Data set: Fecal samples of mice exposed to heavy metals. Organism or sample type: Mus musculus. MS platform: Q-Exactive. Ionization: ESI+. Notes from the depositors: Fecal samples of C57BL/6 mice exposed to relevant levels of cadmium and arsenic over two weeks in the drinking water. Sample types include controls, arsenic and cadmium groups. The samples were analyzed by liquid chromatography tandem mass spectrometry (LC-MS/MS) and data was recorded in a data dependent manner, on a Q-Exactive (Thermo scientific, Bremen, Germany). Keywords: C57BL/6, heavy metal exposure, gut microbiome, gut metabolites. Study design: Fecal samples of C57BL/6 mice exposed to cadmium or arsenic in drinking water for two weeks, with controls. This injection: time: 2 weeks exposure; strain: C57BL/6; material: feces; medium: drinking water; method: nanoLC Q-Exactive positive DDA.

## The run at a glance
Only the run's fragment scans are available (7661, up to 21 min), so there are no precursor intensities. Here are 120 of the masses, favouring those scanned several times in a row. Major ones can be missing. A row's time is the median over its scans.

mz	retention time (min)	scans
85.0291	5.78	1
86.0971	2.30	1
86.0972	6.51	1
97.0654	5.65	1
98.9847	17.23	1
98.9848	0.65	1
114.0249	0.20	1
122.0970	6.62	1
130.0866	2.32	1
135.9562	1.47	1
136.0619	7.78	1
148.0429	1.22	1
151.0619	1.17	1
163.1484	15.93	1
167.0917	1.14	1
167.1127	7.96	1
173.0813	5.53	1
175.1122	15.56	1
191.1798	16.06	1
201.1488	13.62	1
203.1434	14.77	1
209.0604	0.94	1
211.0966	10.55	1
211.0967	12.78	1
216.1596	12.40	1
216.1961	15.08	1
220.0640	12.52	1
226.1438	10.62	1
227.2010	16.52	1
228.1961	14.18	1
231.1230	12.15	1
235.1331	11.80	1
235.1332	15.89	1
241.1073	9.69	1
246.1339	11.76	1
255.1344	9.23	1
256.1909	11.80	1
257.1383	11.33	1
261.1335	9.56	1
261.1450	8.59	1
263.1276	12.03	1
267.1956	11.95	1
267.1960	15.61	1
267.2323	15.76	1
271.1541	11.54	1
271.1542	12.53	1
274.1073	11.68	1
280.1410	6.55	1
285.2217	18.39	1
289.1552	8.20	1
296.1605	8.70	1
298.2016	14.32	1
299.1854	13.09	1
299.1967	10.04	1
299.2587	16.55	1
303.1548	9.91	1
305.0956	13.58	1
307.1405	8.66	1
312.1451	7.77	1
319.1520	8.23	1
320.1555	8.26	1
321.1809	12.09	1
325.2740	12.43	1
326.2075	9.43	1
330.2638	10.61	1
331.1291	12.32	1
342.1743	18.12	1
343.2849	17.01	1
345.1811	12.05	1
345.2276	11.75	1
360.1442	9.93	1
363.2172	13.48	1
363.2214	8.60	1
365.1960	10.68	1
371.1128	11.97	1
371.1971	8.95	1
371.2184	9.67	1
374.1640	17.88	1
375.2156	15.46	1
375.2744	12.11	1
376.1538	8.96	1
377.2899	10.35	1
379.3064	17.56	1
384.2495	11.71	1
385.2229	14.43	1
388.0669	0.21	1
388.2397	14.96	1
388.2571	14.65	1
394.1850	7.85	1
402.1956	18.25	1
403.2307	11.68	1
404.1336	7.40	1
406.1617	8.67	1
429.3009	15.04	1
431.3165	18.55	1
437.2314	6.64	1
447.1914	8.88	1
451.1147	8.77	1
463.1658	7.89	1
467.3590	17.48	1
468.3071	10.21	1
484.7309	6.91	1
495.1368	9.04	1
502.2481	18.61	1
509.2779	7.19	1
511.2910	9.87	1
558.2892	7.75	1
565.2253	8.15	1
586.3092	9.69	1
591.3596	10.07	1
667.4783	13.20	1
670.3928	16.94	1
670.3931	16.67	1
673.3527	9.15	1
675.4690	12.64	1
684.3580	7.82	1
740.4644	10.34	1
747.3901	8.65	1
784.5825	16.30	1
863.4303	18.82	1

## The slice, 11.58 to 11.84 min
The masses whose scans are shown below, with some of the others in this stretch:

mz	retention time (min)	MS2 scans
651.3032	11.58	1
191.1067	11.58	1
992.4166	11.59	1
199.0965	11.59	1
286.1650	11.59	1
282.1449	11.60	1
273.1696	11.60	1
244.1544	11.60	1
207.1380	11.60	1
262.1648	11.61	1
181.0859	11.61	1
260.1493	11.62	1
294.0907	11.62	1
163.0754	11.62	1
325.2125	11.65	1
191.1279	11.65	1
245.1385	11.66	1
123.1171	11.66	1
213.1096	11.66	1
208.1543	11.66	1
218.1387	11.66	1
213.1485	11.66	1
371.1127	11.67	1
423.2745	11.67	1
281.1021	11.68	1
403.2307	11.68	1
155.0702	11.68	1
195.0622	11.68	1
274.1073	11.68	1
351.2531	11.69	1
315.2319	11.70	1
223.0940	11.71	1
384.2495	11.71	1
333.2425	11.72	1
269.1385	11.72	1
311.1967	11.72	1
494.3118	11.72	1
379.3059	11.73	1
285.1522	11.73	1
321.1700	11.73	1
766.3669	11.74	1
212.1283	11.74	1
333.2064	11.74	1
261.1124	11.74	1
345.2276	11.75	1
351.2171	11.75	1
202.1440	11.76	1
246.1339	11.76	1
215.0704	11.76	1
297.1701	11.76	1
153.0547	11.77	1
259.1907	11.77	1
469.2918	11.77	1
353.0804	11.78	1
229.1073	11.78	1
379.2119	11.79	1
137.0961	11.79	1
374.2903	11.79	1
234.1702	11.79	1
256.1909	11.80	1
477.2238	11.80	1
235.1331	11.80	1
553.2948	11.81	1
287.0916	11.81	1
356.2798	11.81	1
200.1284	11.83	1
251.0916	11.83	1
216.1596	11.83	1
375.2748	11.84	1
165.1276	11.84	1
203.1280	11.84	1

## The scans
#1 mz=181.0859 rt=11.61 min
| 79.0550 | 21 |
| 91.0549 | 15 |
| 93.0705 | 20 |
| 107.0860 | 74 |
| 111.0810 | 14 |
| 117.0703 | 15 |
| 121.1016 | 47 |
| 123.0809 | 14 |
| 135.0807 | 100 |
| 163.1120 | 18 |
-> Level 3: related to the [M+H]+ ion of 2-(hydroxymethyl)benzoic acid, O=C(O)c1ccccc1CO, with +C2H4 (+28.0313 Da). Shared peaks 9, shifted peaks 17. Ion C10H13O3+, neutral C10H12O3. The scaffold is a hypothesis.
Peak formulas, by exact mass:
  m/z 135.0807 C9H11O+ (loss of CH2O2)
  m/z 123.0809 C8H11O+ (loss of C2H2O2)
  m/z 111.0810 C7H11O+ (loss of C3H2O2)
  m/z 107.0860 C8H11+ (loss of C2H2O3)
  m/z 93.0705 C7H9+ (loss of C3H4O3)
  m/z 91.0549 C7H7+ (loss of C3H6O3)
  m/z 79.0550 C6H7+ (loss of C4H6O3)

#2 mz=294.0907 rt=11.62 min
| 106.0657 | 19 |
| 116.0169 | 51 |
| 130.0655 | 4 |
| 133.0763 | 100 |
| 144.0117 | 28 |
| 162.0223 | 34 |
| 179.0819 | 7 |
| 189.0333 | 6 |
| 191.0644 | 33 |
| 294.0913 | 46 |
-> Ion C13H16N3O3S+; neutral C13H15N3O3S, RDBE 8; structure open.
Peak formulas, by exact mass:
  m/z 294.0913 C13H16N3O3S+ (precursor)
  m/z 191.0644 C10H11N2S+ (loss of C3H5NO3)
  m/z 189.0333 C6H9N2O3S+ (loss of C7H7N)
  m/z 179.0819 C9H11N2O2+ (loss of C4H5NOS)
  m/z 162.0223 C5H8NO3S+ (loss of C8H8N2)
  m/z 144.0117 C5H6NO2S+ (loss of C8H10N2O)
  m/z 133.0763 C8H9N2+ (loss of C5H7NO3S)
  m/z 130.0655 C9H8N+ (loss of C4H8N2O3S)
  m/z 116.0169 C4H6NOS+ (loss of C9H10N2O2)
  m/z 106.0657 C7H8N+ (loss of C6H8N2O3S)

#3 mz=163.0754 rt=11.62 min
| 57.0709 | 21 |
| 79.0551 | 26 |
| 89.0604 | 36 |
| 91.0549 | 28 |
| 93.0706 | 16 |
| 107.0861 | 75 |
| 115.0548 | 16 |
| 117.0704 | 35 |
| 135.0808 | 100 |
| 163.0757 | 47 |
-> The ion is C10H11O2+. Confidence 1.00.
Peak formulas, by exact mass:
  m/z 163.0757 C10H11O2+ (precursor)
  m/z 135.0808 C9H11O+ (loss of CO)
  m/z 117.0704 C9H9+ (loss of CH2O2)
  m/z 115.0548 C9H7+ (loss of CH4O2)
  m/z 107.0861 C8H11+ (loss of C2O2)
  m/z 93.0706 C7H9+ (loss of C3H2O2)
  m/z 91.0549 C7H7+ (loss of C3H4O2)
  m/z 79.0551 C6H7+ (loss of C4H4O2)

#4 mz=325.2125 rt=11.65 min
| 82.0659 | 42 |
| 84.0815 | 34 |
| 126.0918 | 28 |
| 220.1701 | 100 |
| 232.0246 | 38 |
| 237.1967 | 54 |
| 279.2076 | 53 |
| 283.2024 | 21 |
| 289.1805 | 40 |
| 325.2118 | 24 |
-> The ion is C17H29N2O4+. Confidence 0.94. Likely class: Carboxylic acids and derivatives.
Peak formulas, by exact mass:
  m/z 325.2118 C17H29N2O4+ (precursor)
  m/z 283.2024 C15H27N2O3+ (loss of C2H2O)
  m/z 279.2076 C16H27N2O2+ (loss of CH2O2)
  m/z 237.1967 C14H25N2O+ (loss of C3H4O3)
  m/z 220.1701 C14H22NO+ (loss of C3H7NO3)
  m/z 126.0918 C7H12NO+ (loss of C10H17NO3)
  m/z 84.0815 C5H10N+
  m/z 82.0659 C5H8N+

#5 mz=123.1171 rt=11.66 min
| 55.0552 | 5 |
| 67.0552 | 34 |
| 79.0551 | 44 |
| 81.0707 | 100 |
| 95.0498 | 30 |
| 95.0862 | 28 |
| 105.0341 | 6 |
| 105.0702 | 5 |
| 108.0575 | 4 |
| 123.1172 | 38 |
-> The ion is C9H15+. Confidence 1.00.
Peak formulas, by exact mass:
  m/z 123.1172 C9H15+ (precursor)
  m/z 95.0862 C7H11+ (loss of C2H4)
  m/z 81.0707 C6H9+ (loss of C3H6)
  m/z 79.0551 C6H7+ (loss of C3H8)
  m/z 67.0552 C5H7+ (loss of C4H8)
  m/z 55.0552 C4H7+ (loss of C5H8)

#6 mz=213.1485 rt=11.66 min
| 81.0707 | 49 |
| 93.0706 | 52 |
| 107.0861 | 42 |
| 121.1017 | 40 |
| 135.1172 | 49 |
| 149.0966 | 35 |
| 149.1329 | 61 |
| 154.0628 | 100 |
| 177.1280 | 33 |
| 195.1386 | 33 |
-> The ion is C12H21O3+. Confidence 1.00.
Peak formulas, by exact mass:
  m/z 195.1386 C12H19O2+ (loss of H2O)
  m/z 177.1280 C12H17O+ (loss of 2 H2O)
  m/z 149.1329 C11H17+ (loss of CH2O2 + H2O)
  m/z 149.0966 C10H13O+
  m/z 135.1172 C10H15+ (loss of C2H6O3)
  m/z 121.1017 C9H13+ (loss of C3H8O3)
  m/z 107.0861 C8H11+ (loss of C4H10O3)
  m/z 93.0706 C7H9+ (loss of C5H12O3)
  m/z 81.0707 C6H9+ (loss of C6H12O3)

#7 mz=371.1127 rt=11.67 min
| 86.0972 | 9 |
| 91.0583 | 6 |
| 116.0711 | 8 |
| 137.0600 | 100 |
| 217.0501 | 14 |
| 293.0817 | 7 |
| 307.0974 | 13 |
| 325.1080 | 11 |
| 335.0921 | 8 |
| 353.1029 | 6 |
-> Likely formula C20H18O7 ([M+H]+, ion C20H19O7+). Confidence 0.85.
Peak formulas, by exact mass:
  m/z 353.1029 C20H17O6+ (loss of H2O)
  m/z 335.0921 C20H15O5+ (loss of 2 H2O)
  m/z 325.1080 C19H17O5+ (loss of CH2O2)
  m/z 307.0974 C19H15O4+ (loss of CH2O2 + H2O)
  m/z 293.0817 C18H13O4+ (loss of C2H6O3)
  m/z 217.0501 C12H9O4+ (loss of C8H10O3)
  m/z 137.0600 C8H9O2+

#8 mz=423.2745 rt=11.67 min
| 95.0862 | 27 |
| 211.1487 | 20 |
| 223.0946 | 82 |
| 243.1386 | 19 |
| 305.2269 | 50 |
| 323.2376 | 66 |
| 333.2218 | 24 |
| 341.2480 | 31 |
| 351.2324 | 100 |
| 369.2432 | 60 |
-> Likely formula C24H38O6 ([M+H]+, ion C24H39O6+). Confidence 0.96. Likely class: Steroids and steroid derivatives.
Chance of each structure for C24H38O6 [M+H]+:
  CC(CCC(=O)O)C1CCC2C3C(=O)C(O)C4CC(O)CCC4(C)C3CC(O)C12C: 0.09
  CC(CCC(=O)O)C1CCC2C3C(O)CC4CC(O)CCC4(C)C3C(=O)C(O)C12C: 0.08
  none of these: 0.83
Peak formulas, by exact mass:
  m/z 369.2432 C24H33O3+ (loss of 3 H2O)
  m/z 351.2324 C24H31O2+
  m/z 341.2480 C23H33O2+
  m/z 333.2218 C24H29O+
  m/z 323.2376 C23H31O+
  m/z 305.2269 C23H29+
  m/z 211.1487 C16H19+
  m/z 95.0862 C7H11+

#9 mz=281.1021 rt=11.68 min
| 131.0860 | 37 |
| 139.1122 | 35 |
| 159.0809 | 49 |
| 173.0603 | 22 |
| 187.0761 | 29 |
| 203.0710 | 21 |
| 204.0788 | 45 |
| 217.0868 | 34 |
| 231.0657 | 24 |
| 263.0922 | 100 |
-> Best formula C14H16O6 as [M+H]+; not identified further.
Peak formulas, by exact mass:
  m/z 263.0922 C14H15O5+ (loss of H2O)
  m/z 231.0657 C13H11O4+
  m/z 217.0868 C13H13O3+ (loss of CH2O2 + H2O)
  m/z 204.0788 C12H12O3+•
  m/z 203.0710 C12H11O3+ (loss of C2H6O3)
  m/z 187.0761 C12H11O2+ (loss of C2H6O4)
  m/z 173.0603 C11H9O2+ (loss of C3H8O4)
  m/z 159.0809 C11H11O+ (loss of C3H6O5)
  m/z 131.0860 C10H11+ (loss of C4H6O6)

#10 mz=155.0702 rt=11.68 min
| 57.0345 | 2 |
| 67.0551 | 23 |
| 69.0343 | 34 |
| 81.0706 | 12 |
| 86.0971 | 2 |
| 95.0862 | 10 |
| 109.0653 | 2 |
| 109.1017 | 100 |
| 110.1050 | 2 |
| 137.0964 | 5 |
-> Likely formula C8H10O3 ([M+H]+, ion C8H11O3+). Much of the strong signal is not assigned to this ion.

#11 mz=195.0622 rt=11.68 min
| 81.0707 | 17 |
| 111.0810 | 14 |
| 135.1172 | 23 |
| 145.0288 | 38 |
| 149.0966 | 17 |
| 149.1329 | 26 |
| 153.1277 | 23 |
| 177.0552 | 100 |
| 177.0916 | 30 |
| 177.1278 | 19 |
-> Tentative composition C8H12NaO4+. This ion alone may not settle the call.

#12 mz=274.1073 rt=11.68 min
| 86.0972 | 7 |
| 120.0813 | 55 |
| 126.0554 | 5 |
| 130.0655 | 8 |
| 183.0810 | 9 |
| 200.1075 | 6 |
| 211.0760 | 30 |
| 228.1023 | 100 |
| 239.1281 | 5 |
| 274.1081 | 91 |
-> Likely formula C15H15NO4 ([M+H]+, ion C15H16NO4+). Confidence 0.77. Likely class: Carboxylic acids and derivatives.
Peak formulas, by exact mass:
  m/z 274.1081 C15H16NO4+ (precursor)
  m/z 228.1023 C14H14NO2+ (loss of CH2O2)
  m/z 211.0760 C14H11O2+ (loss of CH5NO2)
  m/z 200.1075 C13H14NO+ (loss of C2H2O3)
  m/z 183.0810 C13H11O+ (loss of C2H5NO3)
  m/z 130.0655 C9H8N+ (loss of C6H8O4)
  m/z 126.0554 C6H8NO2+ (loss of C9H8O2)
  m/z 120.0813 C8H10N+ (loss of C7H6O4)

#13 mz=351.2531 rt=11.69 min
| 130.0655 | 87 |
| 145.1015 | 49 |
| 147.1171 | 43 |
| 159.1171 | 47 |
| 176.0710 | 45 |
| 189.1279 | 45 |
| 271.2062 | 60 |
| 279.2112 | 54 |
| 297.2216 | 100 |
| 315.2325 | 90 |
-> Likely formula C21H34O4 ([M+H]+, ion C21H35O4+). Confidence 0.99. Likely class: Steroids and steroid derivatives.
Peak formulas, by exact mass:
  m/z 315.2325 C21H31O2+ (loss of 2 H2O)
  m/z 297.2216 C21H29O+ (loss of 3 H2O)
  m/z 279.2112 C21H27+
  m/z 271.2062 C19H27O+
  m/z 189.1279 C13H17O+ (loss of C8H18O3)
  m/z 159.1171 C12H15+ (loss of C9H20O4)
  m/z 147.1171 C11H15+
  m/z 145.1015 C11H13+

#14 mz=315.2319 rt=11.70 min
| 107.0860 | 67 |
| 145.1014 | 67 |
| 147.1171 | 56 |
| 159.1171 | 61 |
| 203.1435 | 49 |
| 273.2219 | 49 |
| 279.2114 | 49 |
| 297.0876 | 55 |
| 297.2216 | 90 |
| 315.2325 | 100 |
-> Appears at about the same time as scan 13, and together they fit one molecule, C21H34O4, as [M+H]+ there and [M+H-2H2O]+ here. So this ion is probably C21H31O2+.
Peak formulas, by exact mass:
  m/z 315.2325 C21H31O2+ (precursor)
  m/z 297.2216 C21H29O+ (loss of H2O)
  m/z 279.2114 C21H27+ (loss of 2 H2O)
  m/z 273.2219 C19H29O+ (loss of C2H2O)
  m/z 203.1435 C14H19O+ (loss of C7H12O)
  m/z 159.1171 C12H15+ (loss of C9H16O2)
  m/z 147.1171 C11H15+ (loss of C10H16O2)
  m/z 145.1014 C11H13+ (loss of C10H18O2)
  m/z 107.0860 C8H11+

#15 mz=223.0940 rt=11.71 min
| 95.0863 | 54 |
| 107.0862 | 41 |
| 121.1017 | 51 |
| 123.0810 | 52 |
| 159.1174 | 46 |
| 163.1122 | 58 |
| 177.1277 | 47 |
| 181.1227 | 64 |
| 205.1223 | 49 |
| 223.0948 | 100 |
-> Likely formula C10H16O4 ([M+Na]+, ion C10H16NaO4+). This scan alone may not settle the call. Confidence 0.72.
Peak formulas, by exact mass:
  m/z 223.0948 C10H16NaO4+ (precursor)
  m/z 123.0810 C8H11O+ (loss of C2H5NaO3)
  m/z 121.1017 C9H13+ (loss of CH3NaO4)
  m/z 107.0862 C8H11+ (loss of C2H5NaO4)
  m/z 95.0863 C7H11+ (loss of C3H5NaO4)

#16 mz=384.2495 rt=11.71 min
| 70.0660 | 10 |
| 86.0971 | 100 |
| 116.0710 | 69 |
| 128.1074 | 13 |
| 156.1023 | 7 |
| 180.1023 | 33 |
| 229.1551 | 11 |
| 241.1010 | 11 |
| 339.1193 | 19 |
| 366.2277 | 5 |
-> Likely formula C19H33N3O5 ([M+H]+, ion C19H34N3O5+). Confidence 0.95. Likely class: Carboxylic acids and derivatives.
Chance of each structure for C19H33N3O5 [M+H]+:
  CCC(C)C(NC(C)=O)C(=O)NC(C(=O)N1CCCC1C(=O)O)C(C)CC (in silico): 0.06
  CCC(C)C(NC(C)=O)C(=O)NC(CC(C)C)C(=O)N1CCCC1C(=O)O (in silico): 0.05
  none of these: 0.89
Peak formulas, by exact mass:
  m/z 229.1551 C11H21N2O3+ (loss of C8H13NO2)
  m/z 180.1023 C10H14NO2+
  m/z 156.1023 C8H14NO2+
  m/z 128.1074 C7H14NO+
  m/z 116.0710 C5H10NO2+
  m/z 86.0971 C5H12N+
  m/z 70.0660 C4H8N+

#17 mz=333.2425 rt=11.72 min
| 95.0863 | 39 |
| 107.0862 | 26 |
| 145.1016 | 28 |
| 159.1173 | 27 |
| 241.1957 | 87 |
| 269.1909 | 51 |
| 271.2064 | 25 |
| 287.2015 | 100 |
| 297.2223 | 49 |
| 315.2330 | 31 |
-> Appears at about the same time as scan 13, and the two masses fit one molecule, C21H34O4, as [M+H]+ there and [M+H-H2O]+ here. The ion is then C21H33O3+.
Peak formulas, by exact mass:
  m/z 315.2330 C21H31O2+ (loss of H2O)
  m/z 297.2223 C21H29O+ (loss of 2 H2O)
  m/z 287.2015 C19H27O2+ (loss of C2H6O)
  m/z 271.2064 C19H27O+ (loss of C2H6O2)
  m/z 269.1909 C19H25O+
  m/z 241.1957 C18H25+ (loss of C3H8O3)
  m/z 159.1173 C12H15+ (loss of C9H18O3)
  m/z 145.1016 C11H13+ (loss of C10H20O3)
  m/z 107.0862 C8H11+
  m/z 95.0863 C7H11+

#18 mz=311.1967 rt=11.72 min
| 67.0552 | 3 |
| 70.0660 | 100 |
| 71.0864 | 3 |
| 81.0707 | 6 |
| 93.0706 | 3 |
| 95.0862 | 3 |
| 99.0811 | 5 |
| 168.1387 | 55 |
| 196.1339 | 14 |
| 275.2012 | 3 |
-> Likely formula C16H26N2O4 ([M+H]+, ion C16H27N2O4+). Confidence 0.96. Likely class: Carboxylic acids and derivatives.
Chance of each structure for C16H26N2O4 [M+H]+:
  CCCCCC(=O)N1CCCC1C(=O)N1CCCC1C(=O)O (in silico): 0.16
  none of these: 0.84
Peak formulas, by exact mass:
  m/z 196.1339 C11H18NO2+ (loss of C5H9NO2)
  m/z 168.1387 C10H18NO+ (loss of C6H9NO3)
  m/z 99.0811 C6H11O+
  m/z 81.0707 C6H9+
  m/z 70.0660 C4H8N+

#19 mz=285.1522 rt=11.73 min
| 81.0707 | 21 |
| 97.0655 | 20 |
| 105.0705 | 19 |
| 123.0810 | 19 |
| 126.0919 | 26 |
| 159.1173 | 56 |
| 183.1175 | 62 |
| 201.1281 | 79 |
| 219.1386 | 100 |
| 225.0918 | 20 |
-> Likely formula C15H24O3S ([M+H]+, ion C15H25O3S+). Confidence 0.71.
Chance of each structure for C15H24O3S [M+H]+:
  CSCC1C2CCC(O2)C1CC=CCCCC(=O)O: 0.19
  none of these: 0.81
Peak formulas, by exact mass:
  m/z 219.1386 C14H19O2+
  m/z 201.1281 C14H17O+
  m/z 183.1175 C14H15+
  m/z 159.1173 C12H15+
  m/z 123.0810 C8H11O+ (loss of C7H14O2S)
  m/z 105.0705 C8H9+ (loss of C7H16O3S)
  m/z 97.0655 C6H9O+ (loss of C9H16O2S)
  m/z 81.0707 C6H9+

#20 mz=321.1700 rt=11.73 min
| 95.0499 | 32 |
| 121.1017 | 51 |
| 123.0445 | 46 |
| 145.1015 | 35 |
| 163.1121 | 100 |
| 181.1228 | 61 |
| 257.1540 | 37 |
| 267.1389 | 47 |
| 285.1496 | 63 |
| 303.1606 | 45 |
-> Likely formula C18H24O5 ([M+H]+, ion C18H25O5+). Confidence 0.93.
Chance of each structure for C18H24O5 [M+H]+:
  CC12CCC3C(CCC4(O)C(O)C(=O)C=CC34O)C1CCC2=O: 0.04
  Tricycloalternarene L, CC(CCC(=O)O)C1=CCC2(C)OC3=C(CC12)C(=O)CCC3O: 0.03
  Tricycloalternarene a, CC(CCC(=O)O)C1=CCC2(C)OC3=C(CC12)C(=O)C(O)CC3: 0.03
  none of these: 0.90
Peak formulas, by exact mass:
  m/z 303.1606 C18H23O4+ (loss of H2O)
  m/z 285.1496 C18H21O3+ (loss of 2 H2O)
  m/z 267.1389 C18H19O2+ (loss of 3 H2O)
  m/z 257.1540 C17H21O2+ (loss of CH2O2 + H2O)
  m/z 181.1228 C11H17O2+ (loss of C7H8O3)
  m/z 163.1121 C11H15O+ (loss of C7H10O4)
  m/z 145.1015 C11H13+ (loss of C7H12O5)
  m/z 123.0445 C7H7O2+ (loss of C11H18O3)
  m/z 121.1017 C9H13+
  m/z 95.0499 C6H7O+

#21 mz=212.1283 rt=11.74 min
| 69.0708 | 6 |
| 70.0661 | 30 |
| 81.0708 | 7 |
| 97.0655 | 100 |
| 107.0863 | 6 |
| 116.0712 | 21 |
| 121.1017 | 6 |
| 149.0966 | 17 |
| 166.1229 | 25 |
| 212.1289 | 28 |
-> Likely formula C11H17NO3 ([M+H]+, ion C11H18NO3+). Confidence 0.93. Likely class: Carboxylic acids and derivatives.
Chance of each structure for C11H17NO3 [M+H]+:
  CCCC=CC(=O)N1CCCC1C(=O)O (in silico): 0.08
  1-[(E)-4-methylpent-2-enoyl]pyrrolidine-2-carboxylic acid, CC(C)C=CC(=O)N1CCCC1C(=O)O: 0.03
  none of these: 0.89
Peak formulas, by exact mass:
  m/z 212.1289 C11H18NO3+ (precursor)
  m/z 166.1229 C10H16NO+ (loss of CH2O2)
  m/z 149.0966 C10H13O+ (loss of CH5NO2)
  m/z 121.1017 C9H13+ (loss of C2H5NO3)
  m/z 116.0712 C5H10NO2+ (loss of C6H8O)
  m/z 107.0863 C8H11+ (loss of C3H7NO3)
  m/z 97.0655 C6H9O+ (loss of C5H9NO2)
  m/z 81.0708 C6H9+ (loss of C5H9NO3)
  m/z 70.0661 C4H8N+ (loss of C7H10O3)
  m/z 69.0708 C5H9+ (loss of C6H9NO3)

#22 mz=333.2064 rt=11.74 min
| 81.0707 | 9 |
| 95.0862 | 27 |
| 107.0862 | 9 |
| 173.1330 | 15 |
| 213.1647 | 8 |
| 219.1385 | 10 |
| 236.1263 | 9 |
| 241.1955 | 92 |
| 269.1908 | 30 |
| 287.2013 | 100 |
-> The ion is C20H29O4+. Confidence 1.00. Likely class: Prenol lipids.
Peak formulas, by exact mass:
  m/z 287.2013 C19H27O2+ (loss of CH2O2)
  m/z 269.1908 C19H25O+ (loss of CH2O2 + H2O)
  m/z 241.1955 C18H25+ (loss of C2H4O4)
  m/z 219.1385 C14H19O2+ (loss of C6H10O2)
  m/z 213.1647 C16H21+ (loss of C4H8O4)
  m/z 173.1330 C13H17+ (loss of C7H12O4)
  m/z 107.0862 C8H11+
  m/z 95.0862 C7H11+
  m/z 81.0707 C6H9+

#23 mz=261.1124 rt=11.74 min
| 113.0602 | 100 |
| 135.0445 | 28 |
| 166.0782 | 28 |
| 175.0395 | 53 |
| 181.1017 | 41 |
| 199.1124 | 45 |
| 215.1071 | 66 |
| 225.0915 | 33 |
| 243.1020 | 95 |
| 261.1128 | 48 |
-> The ion is C15H17O4+. Confidence 1.00.
Peak formulas, by exact mass:
  m/z 261.1128 C15H17O4+ (precursor)
  m/z 243.1020 C15H15O3+ (loss of H2O)
  m/z 225.0915 C15H13O2+ (loss of 2 H2O)
  m/z 215.1071 C14H15O2+ (loss of CH2O2)
  m/z 199.1124 C14H15O+ (loss of CH2O3)
  m/z 181.1017 C14H13+ (loss of CH4O4)
  m/z 175.0395 C10H7O3+ (loss of C5H10O)
  m/z 166.0782 C13H10+•
  m/z 135.0445 C8H7O2+ (loss of C7H10O2)
  m/z 113.0602 C6H9O2+ (loss of C9H8O2)

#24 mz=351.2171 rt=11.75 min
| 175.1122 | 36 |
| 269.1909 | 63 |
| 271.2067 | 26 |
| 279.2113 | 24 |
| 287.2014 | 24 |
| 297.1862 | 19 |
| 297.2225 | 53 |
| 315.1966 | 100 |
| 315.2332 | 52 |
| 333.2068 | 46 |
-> Likely formula C20H30O5 ([M+H]+, ion C20H31O5+). Confidence 0.79.
Peak formulas, by exact mass:
  m/z 333.2068 C20H29O4+ (loss of H2O)
  m/z 315.1966 C20H27O3+ (loss of 2 H2O)
  m/z 297.1862 C20H25O2+ (loss of 3 H2O)
  m/z 287.2014 C19H27O2+ (loss of CH2O2 + H2O)
  m/z 271.2067 C19H27O+ (loss of CH4O4)
  m/z 269.1909 C19H25O+
  m/z 175.1122 C12H15O+ (loss of C8H16O4)

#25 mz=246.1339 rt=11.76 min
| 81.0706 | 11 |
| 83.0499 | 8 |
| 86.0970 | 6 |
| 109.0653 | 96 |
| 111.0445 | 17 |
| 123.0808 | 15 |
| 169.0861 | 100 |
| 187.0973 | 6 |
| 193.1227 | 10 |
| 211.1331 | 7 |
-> Likely formula C11H16O5 ([M+NH4]+, ion C11H20NO5+). Confidence 0.96.
Peak formulas, by exact mass:
  m/z 187.0973 C9H15O4+ (loss of C2H5NO)
  m/z 169.0861 C9H13O3+ (loss of C2H7NO2)
  m/z 123.0808 C8H11O+ (loss of C3H9NO4)
  m/z 111.0445 C6H7O2+ (loss of C5H13NO3)
  m/z 109.0653 C7H9O+ (loss of C4H11NO4)
  m/z 83.0499 C5H7O+ (loss of C6H13NO4)
  m/z 81.0706 C6H9+ (loss of C5H11NO5)

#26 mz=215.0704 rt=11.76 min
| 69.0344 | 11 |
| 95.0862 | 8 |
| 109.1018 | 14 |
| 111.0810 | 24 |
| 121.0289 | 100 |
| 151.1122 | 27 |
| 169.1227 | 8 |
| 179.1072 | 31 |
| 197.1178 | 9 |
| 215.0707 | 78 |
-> Likely formula C13H10O3 ([M+H]+, ion C13H11O3+). Confidence 0.94.
Chance of each structure for C13H10O3 [M+H]+:
  4,4'-Dihydroxybenzophenone, O=C(c1ccc(O)cc1)c1ccc(O)cc1: 0.28
  2,4'-Dihydroxybenzophenone, O=C(c1ccc(O)cc1)c1ccccc1O: 0.04
  none of these: 0.68
Peak formulas, by exact mass:
  m/z 215.0707 C13H11O3+ (precursor)
  m/z 121.0289 C7H5O2+ (loss of C6H6O)
  m/z 69.0344 C4H5O+ (loss of C9H6O2)

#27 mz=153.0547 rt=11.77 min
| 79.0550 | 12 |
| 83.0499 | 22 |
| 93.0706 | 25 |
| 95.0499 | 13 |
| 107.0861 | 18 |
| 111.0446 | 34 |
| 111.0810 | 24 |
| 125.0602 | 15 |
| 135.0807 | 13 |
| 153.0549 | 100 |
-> The ion is C8H9O3+. Confidence 1.00.
Peak formulas, by exact mass:
  m/z 153.0549 C8H9O3+ (precursor)
  m/z 125.0602 C7H9O2+ (loss of CO)
  m/z 111.0446 C6H7O2+ (loss of C2H2O)
  m/z 95.0499 C6H7O+ (loss of C2H2O2)
  m/z 83.0499 C5H7O+ (loss of C3H2O2)
  m/z 79.0550 C6H7+ (loss of C2H2O3)

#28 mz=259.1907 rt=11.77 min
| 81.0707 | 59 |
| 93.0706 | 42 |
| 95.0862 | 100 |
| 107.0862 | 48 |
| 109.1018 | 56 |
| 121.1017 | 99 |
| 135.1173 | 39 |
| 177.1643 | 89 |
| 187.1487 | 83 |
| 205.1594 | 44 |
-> Likely formula C14H26O4 ([M+H]+, ion C14H27O4+). Confidence 0.88.
Peak formulas, by exact mass:
  m/z 205.1594 C14H21O+ (loss of 3 H2O)
  m/z 187.1487 C14H19+
  m/z 177.1643 C13H21+
  m/z 135.1173 C10H15+
  m/z 121.1017 C9H13+
  m/z 109.1018 C8H13+ (loss of C6H14O4)
  m/z 107.0862 C8H11+
  m/z 95.0862 C7H11+ (loss of C7H16O4)
  m/z 93.0706 C7H9+
  m/z 81.0707 C6H9+ (loss of C8H18O4)

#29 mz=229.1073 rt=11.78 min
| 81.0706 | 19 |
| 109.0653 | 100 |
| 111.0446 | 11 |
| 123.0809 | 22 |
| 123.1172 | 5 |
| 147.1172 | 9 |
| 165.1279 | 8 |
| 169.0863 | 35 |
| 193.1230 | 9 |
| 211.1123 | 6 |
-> Comes out with scan 25, and the two masses fit one molecule, C11H16O5, as [M+NH4]+ there and [M+H]+ here. So this ion is probably C11H17O5+.
Peak formulas, by exact mass:
  m/z 169.0863 C9H13O3+ (loss of C2H4O2)
  m/z 123.1172 C9H15+ (loss of C2H2O5)
  m/z 123.0809 C8H11O+ (loss of C3H6O4)
  m/z 111.0446 C6H7O2+ (loss of C5H10O3)
  m/z 109.0653 C7H9O+ (loss of C4H8O4)
  m/z 81.0706 C6H9+ (loss of C5H8O5)

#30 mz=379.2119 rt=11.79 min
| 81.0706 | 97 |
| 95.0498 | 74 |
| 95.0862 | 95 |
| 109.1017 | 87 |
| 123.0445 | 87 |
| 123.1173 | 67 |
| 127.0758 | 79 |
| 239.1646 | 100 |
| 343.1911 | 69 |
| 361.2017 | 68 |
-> Likely formula C21H30O6 ([M+H]+, ion C21H31O6+). Confidence 0.81.
Peak formulas, by exact mass:
  m/z 361.2017 C21H29O5+ (loss of H2O)
  m/z 343.1911 C21H27O4+ (loss of 2 H2O)
  m/z 239.1646 C14H23O3+ (loss of C7H8O3)
  m/z 127.0758 C7H11O2+
  m/z 123.1173 C9H15+
  m/z 123.0445 C7H7O2+
  m/z 109.1017 C8H13+
  m/z 95.0862 C7H11+
  m/z 95.0498 C6H7O+
  m/z 81.0706 C6H9+

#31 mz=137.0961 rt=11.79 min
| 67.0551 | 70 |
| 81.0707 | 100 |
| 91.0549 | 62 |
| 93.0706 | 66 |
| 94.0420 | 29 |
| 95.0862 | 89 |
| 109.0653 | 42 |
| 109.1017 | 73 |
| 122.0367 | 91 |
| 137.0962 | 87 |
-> The ion is C9H13O+. Confidence 1.00.
Peak formulas, by exact mass:
  m/z 137.0962 C9H13O+ (precursor)
  m/z 109.1017 C8H13+ (loss of CO)
  m/z 109.0653 C7H9O+ (loss of C2H4)
  m/z 95.0862 C7H11+ (loss of C2H2O)
  m/z 94.0420 C6H6O+•
  m/z 93.0706 C7H9+ (loss of C2H4O)
  m/z 91.0549 C7H7+ (loss of C2H6O)
  m/z 81.0707 C6H9+ (loss of C3H4O)
  m/z 67.0551 C5H7+ (loss of C4H6O)

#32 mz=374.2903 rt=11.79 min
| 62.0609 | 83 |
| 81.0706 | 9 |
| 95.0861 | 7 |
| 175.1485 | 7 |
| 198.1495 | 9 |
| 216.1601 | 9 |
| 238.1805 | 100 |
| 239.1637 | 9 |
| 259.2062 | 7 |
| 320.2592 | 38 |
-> The ion is C20H40NO5+. Confidence 0.99.
Peak formulas, by exact mass:
  m/z 320.2592 C20H34NO2+ (loss of 3 H2O)
  m/z 259.2062 C18H27O+
  m/z 216.1601 C11H22NO3+ (loss of C9H18O2)
  m/z 198.1495 C11H20NO2+ (loss of C9H20O3)
  m/z 175.1485 C13H19+
  m/z 95.0861 C7H11+
  m/z 81.0706 C6H9+
  m/z 62.0609 C2H8NO+

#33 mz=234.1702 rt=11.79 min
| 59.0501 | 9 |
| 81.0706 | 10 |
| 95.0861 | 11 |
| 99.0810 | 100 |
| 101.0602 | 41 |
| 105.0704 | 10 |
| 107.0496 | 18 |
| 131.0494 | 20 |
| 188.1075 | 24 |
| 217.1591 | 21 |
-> Likely formula C11H20O4 ([M+NH4]+, ion C11H24NO4+). Confidence 0.91.
Peak formulas, by exact mass:
  m/z 107.0496 C7H7O+
  m/z 105.0704 C8H9+
  m/z 101.0602 C5H9O2+ (loss of C6H15NO2)
  m/z 99.0810 C6H11O+ (loss of C5H13NO3)
  m/z 95.0861 C7H11+
  m/z 81.0706 C6H9+
  m/z 59.0501 C3H7O+ (loss of C8H17NO3)

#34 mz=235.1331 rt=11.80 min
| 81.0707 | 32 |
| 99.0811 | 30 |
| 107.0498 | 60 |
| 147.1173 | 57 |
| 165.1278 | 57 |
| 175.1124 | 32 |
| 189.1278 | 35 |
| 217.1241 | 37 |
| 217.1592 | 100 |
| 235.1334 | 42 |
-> The ion is C14H19O3+. Confidence 1.00.
Peak formulas, by exact mass:
  m/z 235.1334 C14H19O3+ (precursor)
  m/z 217.1241 C14H17O2+ (loss of H2O)
  m/z 189.1278 C13H17O+ (loss of CH2O2)
  m/z 175.1124 C12H15O+ (loss of C2H4O2)
  m/z 165.1278 C11H17O+ (loss of C3H2O2)
  m/z 147.1173 C11H15+ (loss of C3H4O3)
  m/z 107.0498 C7H7O+ (loss of C7H12O2)
  m/z 99.0811 C6H11O+ (loss of C8H8O2)
  m/z 81.0707 C6H9+ (loss of C8H10O3)

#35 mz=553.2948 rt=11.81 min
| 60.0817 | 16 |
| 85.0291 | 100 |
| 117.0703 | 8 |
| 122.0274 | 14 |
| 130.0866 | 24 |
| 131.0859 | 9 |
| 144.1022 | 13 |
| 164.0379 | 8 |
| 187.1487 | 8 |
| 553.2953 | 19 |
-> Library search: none. Ranked ion formulas (unconfirmed): C28H45N2O7S+ 0.24. Fragments with one fitting formula: 131.0859 C10H11+, 117.0703 C9H9+, 85.0291 C4H5O2+, 60.0817 C3H10N+. Commonly read as 85.0291 (the acylcarnitine marker), though other structures fit.

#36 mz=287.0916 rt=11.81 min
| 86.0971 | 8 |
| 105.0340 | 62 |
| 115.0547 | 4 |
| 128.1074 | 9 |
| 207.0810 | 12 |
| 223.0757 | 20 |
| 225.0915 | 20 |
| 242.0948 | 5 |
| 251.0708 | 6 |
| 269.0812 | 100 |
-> Likely formula C16H14O5 ([M+H]+, ion C16H15O5+). Confidence 0.85.
Peak formulas, by exact mass:
  m/z 269.0812 C16H13O4+ (loss of H2O)
  m/z 251.0708 C16H11O3+ (loss of 2 H2O)
  m/z 225.0915 C15H13O2+ (loss of CH2O3)
  m/z 223.0757 C15H11O2+ (loss of CH2O2 + H2O)
  m/z 207.0810 C15H11O+ (loss of CH4O4)
  m/z 105.0340 C7H5O+ (loss of C9H10O4)

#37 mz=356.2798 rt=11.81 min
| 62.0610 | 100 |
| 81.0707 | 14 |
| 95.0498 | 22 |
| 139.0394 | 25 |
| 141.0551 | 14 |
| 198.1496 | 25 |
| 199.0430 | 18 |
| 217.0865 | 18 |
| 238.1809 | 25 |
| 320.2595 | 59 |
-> Likely formula C20H37NO4 ([M+H]+, ion C20H38NO4+). Confidence 0.86.
Peak formulas, by exact mass:
  m/z 320.2595 C20H34NO2+ (loss of 2 H2O)
  m/z 238.1809 C14H24NO2+ (loss of C6H14O2)
  m/z 198.1496 C11H20NO2+ (loss of C9H18O2)
  m/z 141.0551 C7H9O3+
  m/z 139.0394 C7H7O3+
  m/z 95.0498 C6H7O+
  m/z 81.0707 C6H9+
  m/z 62.0610 C2H8NO+

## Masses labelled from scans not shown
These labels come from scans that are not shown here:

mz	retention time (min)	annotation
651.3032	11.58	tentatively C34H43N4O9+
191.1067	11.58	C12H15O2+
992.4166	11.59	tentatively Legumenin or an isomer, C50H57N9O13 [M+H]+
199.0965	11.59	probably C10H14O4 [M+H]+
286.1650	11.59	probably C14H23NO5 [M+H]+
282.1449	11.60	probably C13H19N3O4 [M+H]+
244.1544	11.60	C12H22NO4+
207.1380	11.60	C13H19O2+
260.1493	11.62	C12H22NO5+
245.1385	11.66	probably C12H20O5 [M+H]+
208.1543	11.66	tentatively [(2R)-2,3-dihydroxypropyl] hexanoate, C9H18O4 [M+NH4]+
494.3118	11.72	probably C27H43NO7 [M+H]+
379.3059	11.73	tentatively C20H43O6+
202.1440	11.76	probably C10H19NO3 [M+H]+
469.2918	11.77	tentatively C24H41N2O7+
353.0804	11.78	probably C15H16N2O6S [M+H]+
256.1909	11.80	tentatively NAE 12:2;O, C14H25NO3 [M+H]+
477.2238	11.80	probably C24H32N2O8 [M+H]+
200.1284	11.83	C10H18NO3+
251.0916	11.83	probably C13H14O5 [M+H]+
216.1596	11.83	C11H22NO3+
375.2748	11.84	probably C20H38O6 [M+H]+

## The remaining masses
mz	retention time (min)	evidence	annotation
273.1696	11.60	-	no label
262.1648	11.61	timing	probably [M+NH4]+ of the molecule that gives 245.1385 (C12H20O5)
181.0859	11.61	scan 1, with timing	probably [M+H-H2O]+ of the molecule that gives 199.0965 (C10H14O4)
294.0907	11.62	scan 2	C13H16N3O3S+
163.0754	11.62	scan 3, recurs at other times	C10H11O2+ (perhaps background, or a peak's tail)
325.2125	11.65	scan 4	C17H29N2O4+
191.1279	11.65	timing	probably [M+H]+ of the molecule that gives 208.1543 (tentatively [(2R)-2,3-dihydroxypropyl] hexanoate)
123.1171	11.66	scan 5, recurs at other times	C9H15+ (perhaps background, or a peak's tail)
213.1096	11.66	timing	probably [M+Na]+ of the molecule that gives 208.1543 (tentatively [(2R)-2,3-dihydroxypropyl] hexanoate)
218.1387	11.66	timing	probably [M+NH4]+ of the molecule that gives 223.0940 (C10H16O4)
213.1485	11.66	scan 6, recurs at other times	C12H21O3+ (perhaps background, or a peak's tail)
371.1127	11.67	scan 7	probably C20H18O7 [M+H]+
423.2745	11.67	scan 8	probably C24H38O6 [M+H]+
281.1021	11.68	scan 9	probably C14H16O6 [M+H]+
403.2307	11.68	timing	probably [2M+Na]+ of the molecule that gives 208.1543 (tentatively [(2R)-2,3-dihydroxypropyl] hexanoate)
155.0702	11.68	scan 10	probably C8H10O3 [M+H]+ (the spectrum may be mixed)
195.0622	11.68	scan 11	tentatively C8H12NaO4+
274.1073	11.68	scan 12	probably C15H15NO4 [M+H]+
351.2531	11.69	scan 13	probably C21H34O4 [M+H]+
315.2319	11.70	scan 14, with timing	probably [M+H-2H2O]+ of the molecule that gives 351.2531 (C21H34O4)
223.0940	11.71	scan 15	probably C10H16O4 [M+Na]+
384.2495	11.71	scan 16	probably C19H33N3O5 [M+H]+
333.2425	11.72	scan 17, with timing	probably [M+H-H2O]+ of the molecule that gives 351.2531 (C21H34O4)
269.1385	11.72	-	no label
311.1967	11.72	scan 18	probably C16H26N2O4 [M+H]+
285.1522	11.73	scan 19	probably C15H24O3S [M+H]+
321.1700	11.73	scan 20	probably C18H24O5 [M+H]+
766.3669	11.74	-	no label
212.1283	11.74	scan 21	probably C11H17NO3 [M+H]+
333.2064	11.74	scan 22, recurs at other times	C20H29O4+ (perhaps background, or a peak's tail)
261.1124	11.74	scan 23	C15H17O4+
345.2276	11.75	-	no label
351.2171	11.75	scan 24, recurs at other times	probably C20H30O5 [M+H]+ (perhaps background, or a peak's tail)
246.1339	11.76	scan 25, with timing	probably [M+NH4]+ of the molecule that gives 229.1073 (C11H16O5)
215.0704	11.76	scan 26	probably C13H10O3 [M+H]+
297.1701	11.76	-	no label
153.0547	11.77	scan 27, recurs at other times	C8H9O3+ (perhaps background, or a peak's tail)
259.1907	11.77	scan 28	probably C14H26O4 [M+H]+
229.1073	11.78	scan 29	probably C11H16O5 [M+H]+
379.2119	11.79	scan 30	probably C21H30O6 [M+H]+
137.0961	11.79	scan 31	C9H13O+
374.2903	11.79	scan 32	C20H40NO5+
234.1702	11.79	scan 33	probably C11H20O4 [M+NH4]+
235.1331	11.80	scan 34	C14H19O3+
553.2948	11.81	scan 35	no label
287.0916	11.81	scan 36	probably C16H14O5 [M+H]+
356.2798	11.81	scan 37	probably C20H37NO4 [M+H]+
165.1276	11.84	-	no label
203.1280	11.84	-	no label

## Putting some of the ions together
- At 11.59 min, 2 masses probably come from one molecule, C10H14O4: 199.0965 [M+H]+ and 181.0859 [M+H-H2O]+.
- At 11.66 min, 2 masses probably come from one molecule, C12H20O5: 245.1385 [M+H]+ and 262.1648 [M+NH4]+.
- At 11.66 min, 4 masses probably come from one molecule, tentatively [(2R)-2,3-dihydroxypropyl] hexanoate (C9H18O4): 208.1543 [M+NH4]+, 191.1279 [M+H]+, 213.1096 [M+Na]+ and 403.2307 [2M+Na]+.
- At 11.69 min, 3 masses probably come from one molecule, C21H34O4: 351.2531 [M+H]+, 333.2425 [M+H-H2O]+ and 315.2319 [M+H-2H2O]+.
- At 11.71 min, 2 masses probably come from one molecule, C10H16O4: 223.0940 [M+Na]+ and 218.1387 [M+NH4]+.
- At 11.78 min, 2 masses probably come from one molecule, C11H16O5: 229.1073 [M+H]+ and 246.1339 [M+NH4]+.